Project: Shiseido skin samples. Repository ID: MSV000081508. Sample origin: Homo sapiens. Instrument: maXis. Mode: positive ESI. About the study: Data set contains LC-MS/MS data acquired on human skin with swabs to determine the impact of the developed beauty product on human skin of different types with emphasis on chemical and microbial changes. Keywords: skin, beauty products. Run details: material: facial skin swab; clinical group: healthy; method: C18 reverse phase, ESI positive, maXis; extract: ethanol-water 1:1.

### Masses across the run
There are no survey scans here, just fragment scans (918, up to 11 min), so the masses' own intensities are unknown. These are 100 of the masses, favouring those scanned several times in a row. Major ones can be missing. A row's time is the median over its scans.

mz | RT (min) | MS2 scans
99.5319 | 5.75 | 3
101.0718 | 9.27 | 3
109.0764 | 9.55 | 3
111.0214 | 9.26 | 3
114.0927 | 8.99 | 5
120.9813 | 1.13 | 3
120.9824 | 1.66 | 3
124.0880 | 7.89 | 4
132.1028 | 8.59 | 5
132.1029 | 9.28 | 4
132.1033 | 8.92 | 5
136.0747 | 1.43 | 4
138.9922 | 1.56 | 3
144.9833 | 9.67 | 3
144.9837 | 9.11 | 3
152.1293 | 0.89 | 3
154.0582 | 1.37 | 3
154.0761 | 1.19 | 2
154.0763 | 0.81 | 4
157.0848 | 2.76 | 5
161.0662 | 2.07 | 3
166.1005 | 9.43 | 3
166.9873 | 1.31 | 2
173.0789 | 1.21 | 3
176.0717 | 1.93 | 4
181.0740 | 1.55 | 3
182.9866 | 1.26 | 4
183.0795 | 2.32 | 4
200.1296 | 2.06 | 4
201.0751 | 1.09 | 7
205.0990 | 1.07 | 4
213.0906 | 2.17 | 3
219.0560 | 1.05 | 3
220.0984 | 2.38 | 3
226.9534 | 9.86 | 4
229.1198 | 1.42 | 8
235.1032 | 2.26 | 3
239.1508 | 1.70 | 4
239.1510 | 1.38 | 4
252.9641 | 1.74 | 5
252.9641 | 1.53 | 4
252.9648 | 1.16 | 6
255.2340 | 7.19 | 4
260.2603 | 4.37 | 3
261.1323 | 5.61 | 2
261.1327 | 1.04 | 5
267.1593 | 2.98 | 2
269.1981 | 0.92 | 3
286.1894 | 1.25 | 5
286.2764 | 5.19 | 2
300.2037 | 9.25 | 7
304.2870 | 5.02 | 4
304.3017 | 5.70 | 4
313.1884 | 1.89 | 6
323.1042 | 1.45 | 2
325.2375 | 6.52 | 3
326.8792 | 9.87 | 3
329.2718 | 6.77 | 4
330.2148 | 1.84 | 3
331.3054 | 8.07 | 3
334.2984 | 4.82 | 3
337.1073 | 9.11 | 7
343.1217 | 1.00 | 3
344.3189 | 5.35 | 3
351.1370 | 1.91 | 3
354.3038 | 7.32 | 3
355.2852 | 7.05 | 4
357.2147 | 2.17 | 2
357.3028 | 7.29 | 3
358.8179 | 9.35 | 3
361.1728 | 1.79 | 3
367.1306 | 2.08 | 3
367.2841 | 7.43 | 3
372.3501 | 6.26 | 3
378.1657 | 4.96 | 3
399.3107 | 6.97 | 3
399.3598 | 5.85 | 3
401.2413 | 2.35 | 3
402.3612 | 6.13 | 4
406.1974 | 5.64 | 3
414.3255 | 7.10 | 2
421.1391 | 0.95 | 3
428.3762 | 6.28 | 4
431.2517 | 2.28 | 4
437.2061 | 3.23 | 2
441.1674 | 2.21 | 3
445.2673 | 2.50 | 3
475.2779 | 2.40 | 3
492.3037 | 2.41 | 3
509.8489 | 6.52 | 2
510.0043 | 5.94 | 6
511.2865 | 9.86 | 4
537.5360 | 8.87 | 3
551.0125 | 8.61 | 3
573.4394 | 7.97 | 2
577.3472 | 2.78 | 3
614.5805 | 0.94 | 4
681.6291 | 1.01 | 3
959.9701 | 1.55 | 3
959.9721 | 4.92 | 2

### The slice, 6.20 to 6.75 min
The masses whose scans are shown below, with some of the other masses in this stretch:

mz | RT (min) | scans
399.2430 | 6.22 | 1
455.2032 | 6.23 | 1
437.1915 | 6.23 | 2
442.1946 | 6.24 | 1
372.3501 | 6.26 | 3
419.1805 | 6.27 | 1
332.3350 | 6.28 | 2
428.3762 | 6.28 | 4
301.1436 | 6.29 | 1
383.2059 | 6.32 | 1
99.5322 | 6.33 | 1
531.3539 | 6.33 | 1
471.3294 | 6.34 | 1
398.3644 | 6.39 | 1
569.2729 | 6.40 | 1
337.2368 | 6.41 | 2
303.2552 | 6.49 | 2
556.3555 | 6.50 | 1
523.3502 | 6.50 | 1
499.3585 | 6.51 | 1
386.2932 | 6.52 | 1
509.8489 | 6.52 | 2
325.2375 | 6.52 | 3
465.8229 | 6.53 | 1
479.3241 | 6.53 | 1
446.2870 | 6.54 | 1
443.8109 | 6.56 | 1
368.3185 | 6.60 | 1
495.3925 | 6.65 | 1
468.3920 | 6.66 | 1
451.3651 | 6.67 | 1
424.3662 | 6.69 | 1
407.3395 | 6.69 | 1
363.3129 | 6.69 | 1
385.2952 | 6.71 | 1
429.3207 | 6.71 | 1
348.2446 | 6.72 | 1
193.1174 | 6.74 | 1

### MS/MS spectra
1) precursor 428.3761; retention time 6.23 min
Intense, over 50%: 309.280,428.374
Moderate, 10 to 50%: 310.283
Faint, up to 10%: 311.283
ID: Tentatively CCCCCCCCC=CCCCCCCCC(=O)OCC[N+](C)(CCO)CCO or a related isomer (C25H50NO4, [M]+).
Peak formulas, by exact mass:
  309.280: C20H37O2+
  428.374: C25H50NO4+ (precursor)

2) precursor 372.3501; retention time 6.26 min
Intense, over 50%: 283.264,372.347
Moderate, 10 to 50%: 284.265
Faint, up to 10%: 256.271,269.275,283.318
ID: Tentative composition C22H46NO3+. A better scan would help confirm this.
Peak formulas, by exact mass:
  283.264: C18H35O2+ (C4H11NO lost)
  372.347: C22H46NO3+ (precursor)

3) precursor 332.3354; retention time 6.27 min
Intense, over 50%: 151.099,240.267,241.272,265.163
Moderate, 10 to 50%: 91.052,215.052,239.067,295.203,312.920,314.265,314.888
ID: Composition C23H42N+; not identified further. A better scan would help confirm this.

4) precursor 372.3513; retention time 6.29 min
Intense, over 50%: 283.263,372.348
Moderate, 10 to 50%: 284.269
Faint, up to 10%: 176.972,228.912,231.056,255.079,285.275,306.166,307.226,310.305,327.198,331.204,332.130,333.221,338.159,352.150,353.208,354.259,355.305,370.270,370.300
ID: Tentative composition C22H46NO3+. A better scan would help confirm this.
Peak formulas, by exact mass:
  283.263: C18H35O2+ (C4H11NO lost)
  372.348: C22H46NO3+ (precursor)

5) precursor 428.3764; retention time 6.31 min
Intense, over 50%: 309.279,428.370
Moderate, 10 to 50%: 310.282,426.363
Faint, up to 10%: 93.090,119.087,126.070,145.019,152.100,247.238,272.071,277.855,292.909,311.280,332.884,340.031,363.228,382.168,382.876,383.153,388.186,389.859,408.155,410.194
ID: Tentative composition C25H50NO4+.
Peak formulas, by exact mass:
  119.087: C9H11+
  309.279: C20H37O2+
  428.370: C25H50NO4+ (precursor)

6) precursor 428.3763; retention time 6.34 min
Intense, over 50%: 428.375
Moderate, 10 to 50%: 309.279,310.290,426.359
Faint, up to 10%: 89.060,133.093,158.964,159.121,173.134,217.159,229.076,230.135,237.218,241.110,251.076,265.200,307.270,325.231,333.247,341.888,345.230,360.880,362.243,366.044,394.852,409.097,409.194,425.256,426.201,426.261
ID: Tentative composition C25H50NO4+.

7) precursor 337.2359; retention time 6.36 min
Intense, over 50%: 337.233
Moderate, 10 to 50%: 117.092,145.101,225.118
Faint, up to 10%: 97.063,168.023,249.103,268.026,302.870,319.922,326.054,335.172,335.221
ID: Tentative composition C20H33O4+. A better scan would help confirm this.

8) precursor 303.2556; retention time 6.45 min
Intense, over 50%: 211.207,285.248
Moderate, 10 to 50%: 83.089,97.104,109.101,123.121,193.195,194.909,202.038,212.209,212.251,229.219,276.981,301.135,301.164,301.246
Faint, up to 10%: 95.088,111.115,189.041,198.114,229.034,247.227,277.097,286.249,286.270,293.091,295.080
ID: Probably MG 14:0, C17H34O4, as [M+H]+.

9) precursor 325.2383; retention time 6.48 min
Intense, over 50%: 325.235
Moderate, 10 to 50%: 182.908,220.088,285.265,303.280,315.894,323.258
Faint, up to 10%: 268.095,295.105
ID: Elutes with scan 8, and the two masses fit one molecule, C17H34O4, as [M+H]+ there and [M+Na]+ here. The ion is then C17H34NaO4+.

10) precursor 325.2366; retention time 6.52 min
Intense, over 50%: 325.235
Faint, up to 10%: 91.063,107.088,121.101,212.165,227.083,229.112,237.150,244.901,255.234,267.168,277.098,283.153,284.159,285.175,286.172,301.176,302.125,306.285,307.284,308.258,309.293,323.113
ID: Appears at about the same time as scan 8, and the two masses fit one molecule, C17H34O4, as [M+H]+ there and [M+Na]+ here. That would make the ion C17H34NaO4+.

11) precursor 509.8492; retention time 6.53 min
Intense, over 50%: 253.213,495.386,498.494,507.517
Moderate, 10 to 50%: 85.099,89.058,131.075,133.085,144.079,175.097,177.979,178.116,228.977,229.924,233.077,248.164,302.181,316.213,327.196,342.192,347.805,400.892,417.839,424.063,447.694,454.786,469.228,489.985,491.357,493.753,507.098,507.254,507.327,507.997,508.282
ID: Small ions: 89.058 C4H9O2+, 85.099 C6H13+.

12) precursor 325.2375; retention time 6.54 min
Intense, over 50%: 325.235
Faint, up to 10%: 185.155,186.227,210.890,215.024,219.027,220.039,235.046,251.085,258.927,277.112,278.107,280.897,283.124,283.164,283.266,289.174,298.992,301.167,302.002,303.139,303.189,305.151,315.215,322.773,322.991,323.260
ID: Comes out with scan 8, and the two masses fit one molecule, C17H34O4, as [M+H]+ there and [M+Na]+ here. That would make the ion C17H34NaO4+.

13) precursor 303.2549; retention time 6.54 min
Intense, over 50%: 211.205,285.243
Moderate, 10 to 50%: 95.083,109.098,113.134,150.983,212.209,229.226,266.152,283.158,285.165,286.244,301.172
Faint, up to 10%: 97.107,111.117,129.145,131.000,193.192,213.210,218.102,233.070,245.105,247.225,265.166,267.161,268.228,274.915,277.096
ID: Probably MG 14:0, C17H34O4, as [M+H]+. A better scan would help confirm this.
Peak formulas, by exact mass:
  111.117: C8H15+
  113.134: C8H17+
  211.205: C14H27O+ (C3H8O3 lost)
  247.225: C14H31O3+ (C3H4O lost)
  285.243: C17H33O3+ (H2O lost)

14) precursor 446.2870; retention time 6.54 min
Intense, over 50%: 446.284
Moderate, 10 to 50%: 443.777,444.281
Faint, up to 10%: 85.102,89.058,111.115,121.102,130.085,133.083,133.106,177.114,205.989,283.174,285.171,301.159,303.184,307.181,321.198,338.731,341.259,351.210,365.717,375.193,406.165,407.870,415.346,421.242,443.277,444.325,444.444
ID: Small ions: 89.058 C4H9O2+, 85.102 C6H13+.

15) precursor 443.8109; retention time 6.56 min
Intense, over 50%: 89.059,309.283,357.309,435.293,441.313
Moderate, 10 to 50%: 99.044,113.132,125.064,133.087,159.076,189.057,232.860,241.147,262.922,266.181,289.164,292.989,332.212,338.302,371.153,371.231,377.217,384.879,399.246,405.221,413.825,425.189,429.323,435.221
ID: Small ions: 113.132 C8H17+, 89.059 C4H9O2+.

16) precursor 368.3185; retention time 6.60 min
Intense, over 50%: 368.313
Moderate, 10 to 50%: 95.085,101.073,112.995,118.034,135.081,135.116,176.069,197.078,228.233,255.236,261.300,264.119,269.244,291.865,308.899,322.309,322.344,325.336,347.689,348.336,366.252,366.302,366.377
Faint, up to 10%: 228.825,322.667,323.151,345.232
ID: Tentative composition C22H42NO3+.

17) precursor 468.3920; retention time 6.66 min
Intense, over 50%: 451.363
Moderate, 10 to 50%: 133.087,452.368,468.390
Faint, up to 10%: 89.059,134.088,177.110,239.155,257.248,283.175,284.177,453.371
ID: Tentatively Hexaethylene glycol monododecyl ether, CCCCCCCCCCCCOCCOCCOCCOCCOCCOCCO or a related isomer (C24H50O7, [M+NH4]+). Class: Organooxygen compounds.
Peak formulas, by exact mass:
  257.248: C16H33O2+
  283.175: C12H27O7+
  451.363: C24H51O7+ (NH3 lost)
  468.390: C24H54NO7+ (precursor)

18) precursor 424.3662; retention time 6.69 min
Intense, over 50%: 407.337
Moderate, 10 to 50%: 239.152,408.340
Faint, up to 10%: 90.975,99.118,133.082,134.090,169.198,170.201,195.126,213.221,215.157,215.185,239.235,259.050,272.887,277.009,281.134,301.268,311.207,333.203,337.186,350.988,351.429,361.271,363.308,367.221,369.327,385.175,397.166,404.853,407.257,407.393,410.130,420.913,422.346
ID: Tentatively Laureth-5, CCCCCCCCCCCCOCCOCCOCCOCCOCCO or a related isomer (C22H46O6, [M+NH4]+).
Peak formulas, by exact mass:
  99.118: C7H15+
  213.221: C14H29O+
  239.152: C10H23O6+
  363.308: C20H43O5+ (C2H7NO lost)
  407.337: C22H47O6+ (NH3 lost)

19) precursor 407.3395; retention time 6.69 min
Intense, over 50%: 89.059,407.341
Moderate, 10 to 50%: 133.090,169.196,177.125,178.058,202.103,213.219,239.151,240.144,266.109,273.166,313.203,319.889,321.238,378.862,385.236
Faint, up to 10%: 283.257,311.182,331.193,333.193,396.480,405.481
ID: Comes out with scan 18, and together they fit one molecule, C22H46O6, as [M+NH4]+ there and [M+H]+ here. Tentatively Laureth-5, CCCCCCCCCCCCOCCOCCOCCOCCOCCO or a related isomer (C22H46O6, [M+H]+).

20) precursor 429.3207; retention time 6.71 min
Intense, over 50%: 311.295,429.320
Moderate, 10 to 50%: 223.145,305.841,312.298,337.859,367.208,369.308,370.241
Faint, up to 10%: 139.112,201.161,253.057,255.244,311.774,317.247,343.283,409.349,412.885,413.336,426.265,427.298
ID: Appears at about the same time as scan 18, and together they fit one molecule, C22H46O6, as [M+NH4]+ there and [M+Na]+ here. [M+Na]+ of C22H46O6; probably Laureth-5, CCCCCCCCCCCCOCCOCCOCCOCCOCCO or a near isomer. Another ion of the same compound would help confirm this.
Peak formulas, by exact mass:
  139.112: C9H15O+
  311.295: C20H39O2+
  343.283: C20H39O4+
  429.320: C22H46NaO6+ (precursor)

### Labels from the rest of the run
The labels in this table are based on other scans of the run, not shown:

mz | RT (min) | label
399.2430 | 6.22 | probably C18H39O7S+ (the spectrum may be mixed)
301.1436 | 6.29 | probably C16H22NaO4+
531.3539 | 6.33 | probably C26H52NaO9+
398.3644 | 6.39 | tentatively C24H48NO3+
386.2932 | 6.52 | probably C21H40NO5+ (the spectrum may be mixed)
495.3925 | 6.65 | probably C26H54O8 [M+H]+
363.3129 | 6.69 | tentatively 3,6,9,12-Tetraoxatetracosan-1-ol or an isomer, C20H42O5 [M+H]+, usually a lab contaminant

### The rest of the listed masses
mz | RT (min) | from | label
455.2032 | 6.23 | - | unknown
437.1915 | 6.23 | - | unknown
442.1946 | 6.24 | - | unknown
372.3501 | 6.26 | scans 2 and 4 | tentatively C22H46NO3+
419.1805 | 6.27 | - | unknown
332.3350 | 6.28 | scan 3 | probably C23H42N+
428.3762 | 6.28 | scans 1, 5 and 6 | tentatively CCCCCCCCC=CCCCCCCCC(=O)OCC[N+](C)(CCO)CCO or an isomer, C25H50NO4 [M]+, usually a lab contaminant
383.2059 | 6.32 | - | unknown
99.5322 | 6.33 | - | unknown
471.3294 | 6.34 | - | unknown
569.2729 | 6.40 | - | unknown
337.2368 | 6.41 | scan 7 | tentatively C20H33O4+
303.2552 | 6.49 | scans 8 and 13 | likely MG 14:0, C17H34O4 [M+H]+
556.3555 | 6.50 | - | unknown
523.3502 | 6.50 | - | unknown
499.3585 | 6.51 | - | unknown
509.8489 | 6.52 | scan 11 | unknown
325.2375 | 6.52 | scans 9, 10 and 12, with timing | probably [M+Na]+ of the molecule that gives 303.2552 (likely MG 14:0)
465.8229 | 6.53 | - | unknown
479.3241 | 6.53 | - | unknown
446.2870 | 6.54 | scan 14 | unknown
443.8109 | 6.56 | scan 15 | unknown
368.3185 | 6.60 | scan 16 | tentatively C22H42NO3+
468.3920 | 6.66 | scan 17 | tentatively Hexaethylene glycol monododecyl ether or an isomer, C24H50O7 [M+NH4]+, usually a lab contaminant
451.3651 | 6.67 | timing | probably [M+H]+ of the molecule that gives 468.3920 (tentatively Hexaethylene glycol monododecyl ether or an isomer), usually a lab contaminant
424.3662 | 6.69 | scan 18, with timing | probably [M+NH4]+ of the molecule that gives 429.3207 (likely Laureth-5 or an isomer), usually a lab contaminant
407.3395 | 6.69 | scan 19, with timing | probably [M+H]+ of the molecule that gives 429.3207 (likely Laureth-5 or an isomer), usually a lab contaminant
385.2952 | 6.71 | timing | probably [M+Na]+ of the molecule that gives 363.3129 (tentatively 3,6,9,12-Tetraoxatetracosan-1-ol or an isomer), usually a lab contaminant
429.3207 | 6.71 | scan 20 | likely Laureth-5 or an isomer, C22H46O6 [M+Na]+, usually a lab contaminant
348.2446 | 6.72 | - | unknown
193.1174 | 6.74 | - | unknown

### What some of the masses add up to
- At 6.49 min, 2 masses probably come from one molecule, likely MG 14:0 (C17H34O4): 303.2552 [M+H]+ and 325.2375 [M+Na]+.
- At 6.66 min, 2 masses probably come from one molecule, tentatively Hexaethylene glycol monododecyl ether or an isomer (C24H50O7), usually a lab contaminant: 468.3920 [M+NH4]+ and 451.3651 [M+H]+.
- At 6.69 min, 2 masses probably come from one molecule, tentatively 3,6,9,12-Tetraoxatetracosan-1-ol or an isomer (C20H42O5), usually a lab contaminant: 363.3129 [M+H]+ and 385.2952 [M+Na]+.
- At 6.71 min, 3 masses probably come from one molecule, likely Laureth-5 or an isomer (C22H46O6), usually a lab contaminant: 429.3207 [M+Na]+, 407.3395 [M+H]+ and 424.3662 [M+NH4]+.